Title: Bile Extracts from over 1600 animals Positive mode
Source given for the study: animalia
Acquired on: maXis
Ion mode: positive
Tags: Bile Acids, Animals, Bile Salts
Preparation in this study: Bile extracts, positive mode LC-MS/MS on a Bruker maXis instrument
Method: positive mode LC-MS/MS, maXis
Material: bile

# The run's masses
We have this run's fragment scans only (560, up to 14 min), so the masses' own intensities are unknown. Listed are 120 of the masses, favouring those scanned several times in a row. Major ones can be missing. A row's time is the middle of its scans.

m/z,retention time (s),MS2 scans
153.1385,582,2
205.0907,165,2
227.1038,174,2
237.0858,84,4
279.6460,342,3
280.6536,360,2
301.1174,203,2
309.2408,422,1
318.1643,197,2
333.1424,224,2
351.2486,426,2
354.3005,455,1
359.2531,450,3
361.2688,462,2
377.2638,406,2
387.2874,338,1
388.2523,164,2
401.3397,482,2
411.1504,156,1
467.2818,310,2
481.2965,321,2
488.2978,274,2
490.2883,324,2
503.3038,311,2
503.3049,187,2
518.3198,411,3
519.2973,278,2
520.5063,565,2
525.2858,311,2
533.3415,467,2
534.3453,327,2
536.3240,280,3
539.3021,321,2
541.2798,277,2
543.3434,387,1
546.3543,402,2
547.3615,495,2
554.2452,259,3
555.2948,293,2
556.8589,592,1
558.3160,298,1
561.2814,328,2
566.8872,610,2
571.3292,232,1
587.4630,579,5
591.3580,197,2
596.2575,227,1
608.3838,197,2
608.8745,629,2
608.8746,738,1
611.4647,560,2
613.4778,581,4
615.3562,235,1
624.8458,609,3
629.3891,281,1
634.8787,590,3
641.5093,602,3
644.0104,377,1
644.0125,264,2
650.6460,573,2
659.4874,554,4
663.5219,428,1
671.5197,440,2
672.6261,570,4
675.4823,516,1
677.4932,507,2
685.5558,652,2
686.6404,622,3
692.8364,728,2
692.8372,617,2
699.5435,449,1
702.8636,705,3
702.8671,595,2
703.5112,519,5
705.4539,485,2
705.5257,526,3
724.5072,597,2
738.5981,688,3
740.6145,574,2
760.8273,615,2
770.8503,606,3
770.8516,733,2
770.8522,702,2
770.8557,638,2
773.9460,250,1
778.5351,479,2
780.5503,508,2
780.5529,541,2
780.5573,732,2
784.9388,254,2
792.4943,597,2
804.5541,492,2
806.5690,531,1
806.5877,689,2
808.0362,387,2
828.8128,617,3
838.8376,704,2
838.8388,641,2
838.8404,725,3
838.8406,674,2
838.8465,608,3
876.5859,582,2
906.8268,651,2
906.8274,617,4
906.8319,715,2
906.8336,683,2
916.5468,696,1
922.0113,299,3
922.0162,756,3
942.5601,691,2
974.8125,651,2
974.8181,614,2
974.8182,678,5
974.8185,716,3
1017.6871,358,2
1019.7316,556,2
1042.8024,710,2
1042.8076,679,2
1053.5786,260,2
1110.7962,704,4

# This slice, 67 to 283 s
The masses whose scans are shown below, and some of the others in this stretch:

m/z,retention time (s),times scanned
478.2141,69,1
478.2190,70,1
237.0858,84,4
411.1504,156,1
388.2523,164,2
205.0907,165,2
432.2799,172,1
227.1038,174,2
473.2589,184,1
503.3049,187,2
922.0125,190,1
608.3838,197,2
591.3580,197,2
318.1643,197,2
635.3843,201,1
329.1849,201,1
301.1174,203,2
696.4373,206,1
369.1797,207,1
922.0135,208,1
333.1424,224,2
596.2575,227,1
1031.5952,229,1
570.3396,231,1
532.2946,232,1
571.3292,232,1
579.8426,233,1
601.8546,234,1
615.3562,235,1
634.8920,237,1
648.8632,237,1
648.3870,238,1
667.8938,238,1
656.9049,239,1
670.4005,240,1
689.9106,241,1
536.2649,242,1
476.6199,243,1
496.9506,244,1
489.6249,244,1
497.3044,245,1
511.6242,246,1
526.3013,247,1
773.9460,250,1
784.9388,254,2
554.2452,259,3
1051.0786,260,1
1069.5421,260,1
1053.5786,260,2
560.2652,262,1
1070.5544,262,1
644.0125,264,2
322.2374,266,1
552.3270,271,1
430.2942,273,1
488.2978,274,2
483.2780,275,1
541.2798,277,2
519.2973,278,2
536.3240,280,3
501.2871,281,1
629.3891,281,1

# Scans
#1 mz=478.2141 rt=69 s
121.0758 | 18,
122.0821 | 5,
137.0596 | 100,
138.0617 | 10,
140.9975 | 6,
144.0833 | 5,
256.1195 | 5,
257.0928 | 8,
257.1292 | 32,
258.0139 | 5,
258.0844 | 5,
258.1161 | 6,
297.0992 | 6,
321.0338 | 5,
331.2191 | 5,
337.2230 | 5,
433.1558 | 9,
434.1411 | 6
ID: Tentative composition C23H32N3O8+. (p = 0.73).
Peaks: m/z 321.0338 C13H9N2O8+; m/z 258.1161 C8H20NO8+; m/z 137.0596 C8H9O2+; m/z 121.0758 C7H9N2+

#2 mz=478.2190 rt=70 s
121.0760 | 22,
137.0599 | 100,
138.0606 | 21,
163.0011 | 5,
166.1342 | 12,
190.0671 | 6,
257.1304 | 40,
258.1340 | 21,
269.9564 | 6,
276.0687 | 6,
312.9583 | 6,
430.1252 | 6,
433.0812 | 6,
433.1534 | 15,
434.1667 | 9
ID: C23H32N3O8+; most likely C23H31N3O8 as [M+H]+. No structure assigned. (p = 0.71).
Peaks: m/z 258.1340 C12H20NO5+; m/z 257.1304 C20H17+; m/z 166.1342 C9H16N3+; m/z 137.0599 C8H9O2+; m/z 121.0760 C7H9N2+

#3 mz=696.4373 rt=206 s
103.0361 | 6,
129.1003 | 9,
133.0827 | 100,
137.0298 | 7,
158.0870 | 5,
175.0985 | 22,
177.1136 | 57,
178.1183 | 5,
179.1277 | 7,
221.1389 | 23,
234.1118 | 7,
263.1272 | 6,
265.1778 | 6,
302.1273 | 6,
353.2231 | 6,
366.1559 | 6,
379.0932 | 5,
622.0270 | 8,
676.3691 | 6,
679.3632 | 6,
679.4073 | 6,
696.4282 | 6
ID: Tentative composition C30H66NO16+.

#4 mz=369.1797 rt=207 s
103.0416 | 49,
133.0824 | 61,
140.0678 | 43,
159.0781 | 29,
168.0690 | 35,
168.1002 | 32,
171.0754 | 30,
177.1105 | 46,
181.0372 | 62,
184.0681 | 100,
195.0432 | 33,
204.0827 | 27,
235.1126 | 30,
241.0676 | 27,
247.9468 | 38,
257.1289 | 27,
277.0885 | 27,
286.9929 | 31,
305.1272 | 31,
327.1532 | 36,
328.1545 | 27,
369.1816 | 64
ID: Tentative composition C21H25N2O4+. A better scan would help confirm this.

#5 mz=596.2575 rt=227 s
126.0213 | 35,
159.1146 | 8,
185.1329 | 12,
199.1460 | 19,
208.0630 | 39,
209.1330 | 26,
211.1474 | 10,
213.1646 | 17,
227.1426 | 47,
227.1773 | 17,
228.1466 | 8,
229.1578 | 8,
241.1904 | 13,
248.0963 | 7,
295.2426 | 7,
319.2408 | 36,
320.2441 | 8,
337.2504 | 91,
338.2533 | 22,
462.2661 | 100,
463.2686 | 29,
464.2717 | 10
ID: [M+H]+ of C26H45NO10S2; a weak lead is 3-Sulfocholyltaurine, CC(CCC(=O)NCCS(=O)(=O)O)C1CCC2C3C(O)CC4CC(OS(=O)(=O)O)CCC4(C)C3CC(O)C12C or something close to it. (p = 0.52). Likely class: Steroids and steroid derivatives.
Peaks: m/z 462.2661 C22H40NO9+; m/z 337.2504 C24H33O+; m/z 319.2408 C24H31+; m/z 295.2426 C22H31+; m/z 229.1578 C16H21O+; m/z 227.1426 C16H19O+; m/z 211.1474 C16H19+; m/z 208.0630 C7H14NO4S+; m/z 126.0213 C2H8NO3S+
Ranked candidates for C26H45NO10S2 [M+H]+: 3-Sulfocholyltaurine, CC(CCC(=O)NCCS(=O)(=O)O)C1CCC2C3C(O)CC4CC(OS(=O)(=O)O)CCC4(C)C3CC(O)C12C (40%); CC(CCC(=O)NCCS(=O)(=O)O)C1CCC2C3C(OS(=O)(=O)O)CC4CC(O)CCC4(C)C3CC(O)C12C (13%); CC(CCC(=O)NCCS(=O)(=O)O)C1CCC2C3C(OS(=O)(=O)O)C(O)C4CC(O)CCC4(C)C3CCC12C (6%); other (41%)

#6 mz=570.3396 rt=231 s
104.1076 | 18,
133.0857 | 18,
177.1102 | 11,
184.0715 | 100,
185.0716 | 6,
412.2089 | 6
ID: A weak lead: LPC 18:1;O3, C26H52NO10P, [M+H]+. A better scan would help confirm this. (p = 0.89).
Peaks: m/z 412.2089 C17H35NO8P+; m/z 133.0857 C6H13O3+; m/z 104.1076 C5H14NO+

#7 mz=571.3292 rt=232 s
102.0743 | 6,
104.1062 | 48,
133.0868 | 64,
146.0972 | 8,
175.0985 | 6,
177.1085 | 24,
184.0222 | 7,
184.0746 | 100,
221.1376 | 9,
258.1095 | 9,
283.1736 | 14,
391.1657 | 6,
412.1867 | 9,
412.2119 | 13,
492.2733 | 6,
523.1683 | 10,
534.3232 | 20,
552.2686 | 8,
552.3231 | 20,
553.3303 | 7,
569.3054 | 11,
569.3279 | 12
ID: Fragments with one fitting formula: 104.1062 C5H14NO+. Often a marker: 104.1062 (choline); isomers are possible.

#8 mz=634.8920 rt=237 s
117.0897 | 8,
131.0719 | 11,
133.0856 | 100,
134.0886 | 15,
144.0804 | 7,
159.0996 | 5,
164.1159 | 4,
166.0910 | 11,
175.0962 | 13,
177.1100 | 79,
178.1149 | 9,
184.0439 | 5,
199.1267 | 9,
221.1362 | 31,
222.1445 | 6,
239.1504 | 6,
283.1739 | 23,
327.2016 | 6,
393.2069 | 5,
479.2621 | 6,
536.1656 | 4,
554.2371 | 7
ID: Fragments with one fitting formula: 144.0804 C10H10N+, 133.0856 C6H13O3+. Often a marker: 133.0856 (polyethylene glycol unit); isomers are possible.

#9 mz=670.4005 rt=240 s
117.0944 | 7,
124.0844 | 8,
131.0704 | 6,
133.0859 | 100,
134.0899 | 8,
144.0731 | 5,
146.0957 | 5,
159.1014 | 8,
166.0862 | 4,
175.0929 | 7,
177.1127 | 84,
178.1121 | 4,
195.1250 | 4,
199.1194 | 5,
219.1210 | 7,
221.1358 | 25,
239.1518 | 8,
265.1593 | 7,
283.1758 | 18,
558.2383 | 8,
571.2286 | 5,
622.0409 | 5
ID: Fragments with one fitting formula: 159.1014 C8H15O3+, 133.0859 C6H13O3+, 131.0704 C6H11O3+. Often a marker: 133.0859 (polyethylene glycol unit); isomers are possible.

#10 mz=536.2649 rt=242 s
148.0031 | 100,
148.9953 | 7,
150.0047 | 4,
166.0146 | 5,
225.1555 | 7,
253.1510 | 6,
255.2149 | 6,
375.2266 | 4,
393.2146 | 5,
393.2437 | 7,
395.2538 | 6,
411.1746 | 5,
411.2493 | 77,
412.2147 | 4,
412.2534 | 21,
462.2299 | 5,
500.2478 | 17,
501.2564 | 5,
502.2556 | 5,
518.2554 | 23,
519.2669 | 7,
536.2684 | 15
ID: Likely CC(CCC(=O)NCCS(=O)(=O)O)C1CCC2C3C(O)CC4CC(=O)CCC4(C)C3CC(O)C12C or a close isomer (C26H43NO7S, [M+Na]+). (p = 0.74). Likely class: Steroids and steroid derivatives.
Peaks: m/z 536.2684 precursor; m/z 518.2554 C26H41NNaO6S+; m/z 462.2299 C25H36NO5S+; m/z 412.2147 C21H34NO5S+; m/z 411.2493 C24H36NaO4+; m/z 395.2538 C24H36NaO3+
Ranked candidates for C26H43NO7S [M+Na]+: CC(CCC(=O)NCCS(=O)(=O)O)C1CCC2C3C(O)CC4CC(=O)CCC4(C)C3CC(O)C12C (27%); other (73%)

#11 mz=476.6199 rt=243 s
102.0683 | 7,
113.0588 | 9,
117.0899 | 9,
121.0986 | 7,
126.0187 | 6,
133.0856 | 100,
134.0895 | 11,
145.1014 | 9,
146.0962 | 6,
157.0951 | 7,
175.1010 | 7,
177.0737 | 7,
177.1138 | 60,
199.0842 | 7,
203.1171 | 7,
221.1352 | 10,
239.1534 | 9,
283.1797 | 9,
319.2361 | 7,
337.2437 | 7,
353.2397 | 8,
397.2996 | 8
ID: Fragments with one fitting formula: 146.0962 C10H12N+, 145.1014 C11H13+, 133.0856 C6H13O3+, 126.0187 C5H4NO3+. Often a marker: 133.0856 (polyethylene glycol unit); isomers are possible.

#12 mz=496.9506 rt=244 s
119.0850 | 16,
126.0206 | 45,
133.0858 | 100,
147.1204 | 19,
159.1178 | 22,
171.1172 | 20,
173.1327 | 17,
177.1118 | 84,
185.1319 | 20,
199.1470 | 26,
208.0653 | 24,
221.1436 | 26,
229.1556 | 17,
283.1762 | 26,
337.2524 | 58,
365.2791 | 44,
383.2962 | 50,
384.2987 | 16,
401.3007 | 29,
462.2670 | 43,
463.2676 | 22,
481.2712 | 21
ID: Fragments with one fitting formula: 173.1327 C13H17+, 133.0858 C6H13O3+, 119.0850 C9H11+. Often a marker: 133.0858 (polyethylene glycol unit); isomers are possible.

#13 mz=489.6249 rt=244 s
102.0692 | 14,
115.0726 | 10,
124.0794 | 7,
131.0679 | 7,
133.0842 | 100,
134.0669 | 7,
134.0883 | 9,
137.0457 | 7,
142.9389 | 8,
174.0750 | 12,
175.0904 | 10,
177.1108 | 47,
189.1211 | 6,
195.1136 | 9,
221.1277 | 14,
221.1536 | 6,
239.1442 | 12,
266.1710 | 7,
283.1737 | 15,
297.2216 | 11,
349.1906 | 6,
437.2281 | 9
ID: No confident match or formula.

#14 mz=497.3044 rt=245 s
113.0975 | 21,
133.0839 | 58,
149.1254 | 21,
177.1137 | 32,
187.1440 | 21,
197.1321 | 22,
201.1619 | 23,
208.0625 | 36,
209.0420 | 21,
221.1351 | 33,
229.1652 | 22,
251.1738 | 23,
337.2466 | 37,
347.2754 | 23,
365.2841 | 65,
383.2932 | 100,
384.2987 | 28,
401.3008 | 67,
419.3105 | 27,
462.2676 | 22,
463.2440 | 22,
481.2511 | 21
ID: Neutral losses: H2O + NH3 to 462.2676.

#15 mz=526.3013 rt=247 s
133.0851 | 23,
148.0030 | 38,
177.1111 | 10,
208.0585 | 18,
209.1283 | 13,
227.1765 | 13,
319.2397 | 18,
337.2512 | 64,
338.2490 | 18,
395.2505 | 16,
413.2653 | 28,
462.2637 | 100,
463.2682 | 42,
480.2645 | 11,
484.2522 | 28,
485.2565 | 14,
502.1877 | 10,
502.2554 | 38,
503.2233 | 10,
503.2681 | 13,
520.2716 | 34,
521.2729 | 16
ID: Neutral losses: C3H6 to 484.2522.

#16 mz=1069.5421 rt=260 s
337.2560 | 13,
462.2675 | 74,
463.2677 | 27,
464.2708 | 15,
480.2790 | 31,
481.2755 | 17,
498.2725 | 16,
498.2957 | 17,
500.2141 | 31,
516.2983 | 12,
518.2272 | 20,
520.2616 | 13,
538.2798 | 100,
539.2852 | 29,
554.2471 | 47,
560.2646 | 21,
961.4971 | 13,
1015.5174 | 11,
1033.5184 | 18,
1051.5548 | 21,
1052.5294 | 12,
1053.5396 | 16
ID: Tentative composition C52H90KN2O14S2+. This ion alone may not settle the call. (p = 0.64).
Peaks: m/z 1033.5184 C52H86KN2O12S2+; m/z 1015.5174 C50H88KO14S2+; m/z 498.2957 C28H45KNO4+

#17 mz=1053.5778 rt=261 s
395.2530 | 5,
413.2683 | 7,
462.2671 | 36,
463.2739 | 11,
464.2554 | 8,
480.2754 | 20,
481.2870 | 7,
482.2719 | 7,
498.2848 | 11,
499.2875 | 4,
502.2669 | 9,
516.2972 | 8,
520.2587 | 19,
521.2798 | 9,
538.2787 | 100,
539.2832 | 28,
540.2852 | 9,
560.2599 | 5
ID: The ion is C52H90N2NaO14S2+. Much of the strong signal is not assigned to this ion.

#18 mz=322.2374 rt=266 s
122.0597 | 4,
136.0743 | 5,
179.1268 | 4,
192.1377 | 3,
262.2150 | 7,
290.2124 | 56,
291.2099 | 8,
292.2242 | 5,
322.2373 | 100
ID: Tentative composition C19H32NO3+. A better scan would help confirm this.

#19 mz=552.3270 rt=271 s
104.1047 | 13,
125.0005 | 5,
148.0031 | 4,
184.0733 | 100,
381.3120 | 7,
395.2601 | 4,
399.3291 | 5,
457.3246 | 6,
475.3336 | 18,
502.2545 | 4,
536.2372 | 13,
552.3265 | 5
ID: Tentative composition C26H51NO9P+. (p = 0.79).
Peaks: m/z 552.3265 precursor; m/z 381.3120 C20H46O4P+; m/z 184.0733 C5H15NO4P+

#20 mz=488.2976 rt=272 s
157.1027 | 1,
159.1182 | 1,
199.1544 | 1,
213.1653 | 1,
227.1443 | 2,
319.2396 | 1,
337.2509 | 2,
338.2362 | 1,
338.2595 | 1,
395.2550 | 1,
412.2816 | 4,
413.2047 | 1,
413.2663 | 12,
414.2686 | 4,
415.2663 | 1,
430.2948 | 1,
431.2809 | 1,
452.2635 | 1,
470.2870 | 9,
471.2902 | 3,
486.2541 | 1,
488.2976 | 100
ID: Likely glycocholic acid, CC(CCC(=O)NCC(=O)O)C1CCC2C3C(O)CC4CC(O)CCC4(C)C3CC(O)C12C or a close isomer (C26H43NO6, [M+Na]+). (p = 0.87). Likely class: Steroids and steroid derivatives. A better scan would help confirm this.
Peaks: m/z 488.2976 precursor; m/z 470.2870 C26H41NNaO5+; m/z 430.2948 C26H40NO4+
Ranked candidates for C26H43NO6 [M+Na]+: glycocholic acid, CC(CCC(=O)NCC(=O)O)C1CCC2C3C(O)CC4CC(O)CCC4(C)C3CC(O)C12C (27%); CC(CCC(=O)NCC(=O)O)C1CCC2C3(O)CCC4CC(O)CCC4(C)C3CC(O)C12C (8%); CC(CCC(=O)NCC(=O)O)C1CCC2C3CC(O)C4CC(O)CCC4(C)C3CC(O)C12C (5%); other (60%)

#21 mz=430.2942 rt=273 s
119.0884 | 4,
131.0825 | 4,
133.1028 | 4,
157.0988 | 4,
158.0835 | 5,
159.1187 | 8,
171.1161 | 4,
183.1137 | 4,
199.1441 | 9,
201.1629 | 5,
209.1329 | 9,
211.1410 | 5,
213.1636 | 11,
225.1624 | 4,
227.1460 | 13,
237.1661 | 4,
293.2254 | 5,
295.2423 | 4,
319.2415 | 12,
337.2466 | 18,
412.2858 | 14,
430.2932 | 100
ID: Elutes with scan 20, and together they fit one molecule, C26H43NO6, as [M+Na]+ there and [M+H-2H2O]+ here. The ion is then C26H40NO4+.

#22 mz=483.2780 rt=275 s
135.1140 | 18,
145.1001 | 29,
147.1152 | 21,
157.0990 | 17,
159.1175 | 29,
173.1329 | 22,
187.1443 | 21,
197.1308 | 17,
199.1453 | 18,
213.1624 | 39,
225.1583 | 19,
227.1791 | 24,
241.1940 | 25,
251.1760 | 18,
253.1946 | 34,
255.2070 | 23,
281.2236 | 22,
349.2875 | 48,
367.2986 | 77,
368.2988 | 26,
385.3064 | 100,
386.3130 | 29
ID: Fragments with one fitting formula: 145.1001 C11H13+.

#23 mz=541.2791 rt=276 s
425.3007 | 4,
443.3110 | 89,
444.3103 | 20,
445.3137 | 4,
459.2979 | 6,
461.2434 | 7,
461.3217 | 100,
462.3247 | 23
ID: Likely CC(CCC(CCO)OS(=O)(=O)O)C1CCC2C3C(O)CC4CC(O)CCC4(C)C3CC(O)C12C or a close isomer (C26H46O8S, [M+Na]+). (p = 0.76). Likely class: Steroids and steroid derivatives.
Peaks: m/z 461.3217 C26H46NaO5+; m/z 443.3110 C26H44NaO4+

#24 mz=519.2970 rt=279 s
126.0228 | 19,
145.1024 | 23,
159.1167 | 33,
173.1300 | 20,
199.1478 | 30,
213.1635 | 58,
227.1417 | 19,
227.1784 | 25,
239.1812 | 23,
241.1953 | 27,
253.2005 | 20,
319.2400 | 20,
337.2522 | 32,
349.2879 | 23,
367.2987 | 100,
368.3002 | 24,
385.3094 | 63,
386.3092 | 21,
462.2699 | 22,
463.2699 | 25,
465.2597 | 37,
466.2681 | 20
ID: Appears at about the same time as scan 23, and the two masses fit one molecule, C26H46O8S, as [M+Na]+ there and [M+H]+ here. The ion is then C26H47O8S+.

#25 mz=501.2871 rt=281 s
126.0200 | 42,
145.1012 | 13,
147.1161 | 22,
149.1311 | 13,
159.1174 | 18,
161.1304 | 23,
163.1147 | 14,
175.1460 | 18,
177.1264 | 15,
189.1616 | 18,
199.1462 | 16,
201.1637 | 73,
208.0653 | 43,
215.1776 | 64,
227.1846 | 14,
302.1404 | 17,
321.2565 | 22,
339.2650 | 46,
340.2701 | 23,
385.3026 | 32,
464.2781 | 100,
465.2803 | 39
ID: The ion is C26H45O7S+. A better scan would help confirm this.

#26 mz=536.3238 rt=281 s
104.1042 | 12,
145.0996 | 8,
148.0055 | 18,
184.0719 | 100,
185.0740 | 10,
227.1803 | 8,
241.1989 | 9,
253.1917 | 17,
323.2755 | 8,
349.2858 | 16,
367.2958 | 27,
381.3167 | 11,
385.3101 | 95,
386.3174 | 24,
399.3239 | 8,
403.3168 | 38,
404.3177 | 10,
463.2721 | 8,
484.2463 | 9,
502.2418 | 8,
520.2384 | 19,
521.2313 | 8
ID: Elutes with scan 23, and the two masses fit one molecule, C26H46O8S, as [M+Na]+ there and [M+NH4]+ here. From this scan alone: No confident match or formula.

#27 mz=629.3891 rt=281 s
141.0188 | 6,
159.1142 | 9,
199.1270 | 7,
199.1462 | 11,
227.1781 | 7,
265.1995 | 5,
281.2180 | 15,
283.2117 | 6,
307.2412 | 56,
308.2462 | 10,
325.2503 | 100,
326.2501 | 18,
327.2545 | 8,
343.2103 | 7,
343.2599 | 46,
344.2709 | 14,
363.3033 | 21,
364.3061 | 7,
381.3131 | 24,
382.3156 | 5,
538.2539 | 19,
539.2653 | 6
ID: C33H57O11+; most likely C33H56O11 as [M+H]+. No structure assigned. (p = 0.88). Likely class: Steroids and steroid derivatives. A better scan would help confirm this.
Peaks: m/z 344.2709 C23H36O2+•; m/z 343.2103 C18H31O6+; m/z 325.2503 C23H33O+; m/z 307.2412 C23H31+; m/z 265.1995 C13H29O5+; m/z 227.1781 C17H23+

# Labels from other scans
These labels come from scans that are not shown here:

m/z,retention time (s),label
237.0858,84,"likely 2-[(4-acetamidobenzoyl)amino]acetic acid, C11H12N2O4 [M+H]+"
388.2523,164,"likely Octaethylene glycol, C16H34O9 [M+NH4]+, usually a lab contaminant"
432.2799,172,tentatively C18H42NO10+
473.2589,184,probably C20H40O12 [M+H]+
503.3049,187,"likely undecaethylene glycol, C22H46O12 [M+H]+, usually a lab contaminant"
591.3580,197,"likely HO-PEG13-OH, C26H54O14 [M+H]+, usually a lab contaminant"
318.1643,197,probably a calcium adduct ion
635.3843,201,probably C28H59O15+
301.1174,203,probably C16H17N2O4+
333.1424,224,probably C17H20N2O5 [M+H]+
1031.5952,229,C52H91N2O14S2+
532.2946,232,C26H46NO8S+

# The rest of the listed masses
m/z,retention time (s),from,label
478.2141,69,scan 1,tentatively C23H32N3O8+
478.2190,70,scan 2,probably C23H31N3O8 [M+H]+
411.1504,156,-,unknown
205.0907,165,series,"likely a PEG-type polymer or detergent, one of a series 44.026 Da apart in neutral mass"
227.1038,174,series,"likely a PEG-type polymer or detergent, one of a series 44.026 Da apart in neutral mass"
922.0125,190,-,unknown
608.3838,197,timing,"probably [M+NH4]+ of the molecule that gives 591.3580 (likely HO-PEG13-OH), usually a lab contaminant"
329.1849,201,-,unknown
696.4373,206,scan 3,tentatively C30H66NO16+
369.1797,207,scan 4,tentatively C21H25N2O4+
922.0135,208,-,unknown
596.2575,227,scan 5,"tentatively 3-Sulfocholyltaurine or an isomer, C26H45NO10S2 [M+H]+"
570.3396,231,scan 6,"tentatively LPC 18:1;O3, C26H52NO10P [M+H]+"
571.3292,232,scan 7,unknown
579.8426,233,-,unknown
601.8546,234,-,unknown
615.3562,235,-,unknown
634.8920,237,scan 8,unknown
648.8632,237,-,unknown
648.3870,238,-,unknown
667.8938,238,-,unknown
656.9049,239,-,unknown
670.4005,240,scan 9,unknown
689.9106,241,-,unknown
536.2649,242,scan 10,"likely CC(CCC(=O)NCCS(=O)(=O)O)C1CCC2C3C(O)CC4CC(=O)CCC4(C)C3CC(O)C12C or an isomer, C26H43NO7S [M+Na]+"
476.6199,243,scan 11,unknown
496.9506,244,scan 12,unknown
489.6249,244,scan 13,unknown
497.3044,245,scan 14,unknown
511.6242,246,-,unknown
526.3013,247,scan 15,unknown
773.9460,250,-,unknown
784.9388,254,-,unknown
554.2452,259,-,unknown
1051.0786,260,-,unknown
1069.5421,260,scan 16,tentatively C52H90KN2O14S2+
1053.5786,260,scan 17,probably C52H90N2NaO14S2+ (the spectrum may be mixed)
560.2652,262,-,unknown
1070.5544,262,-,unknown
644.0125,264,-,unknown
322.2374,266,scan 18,tentatively C19H32NO3+
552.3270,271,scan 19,tentatively C26H51NO9P+
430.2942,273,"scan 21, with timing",probably [M+H-2H2O]+ of the molecule that gives 488.2978 (likely glycocholic acid or an isomer)
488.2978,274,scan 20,"likely glycocholic acid or an isomer, C26H43NO6 [M+Na]+"
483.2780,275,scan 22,unknown
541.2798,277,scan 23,"likely CC(CCC(CCO)OS(=O)(=O)O)C1CCC2C3C(O)CC4CC(O)CCC4(C)C3CC(O)C12C or an isomer, C26H46O8S [M+Na]+"
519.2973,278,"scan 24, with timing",probably [M+H]+ of the molecule that gives 541.2798 (C26H46O8S)
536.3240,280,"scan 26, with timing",probably [M+NH4]+ of the molecule that gives 541.2798 (C26H46O8S)
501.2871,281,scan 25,probably C26H45O7S+
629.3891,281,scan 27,probably C33H56O11 [M+H]+

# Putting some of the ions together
- At 197 s, 2 masses probably come from one molecule, likely HO-PEG13-OH (C26H54O14), usually a lab contaminant: 591.3580 [M+H]+ and 608.3838 [M+NH4]+.
- At 274 s, 2 masses probably come from one molecule, likely glycocholic acid or an isomer (C26H43NO6): 488.2978 [M+Na]+ and 430.2942 [M+H-2H2O]+.
- At 277 s, 3 masses probably come from one molecule, likely CC(CCC(CCO)OS(=O)(=O)O)C1CCC2C3C(O)CC4CC(O)CCC4(C)C3CC(O)C12C or an isomer (C26H46O8S): 541.2798 [M+Na]+, 519.2973 [M+H]+ and 536.3240 [M+NH4]+.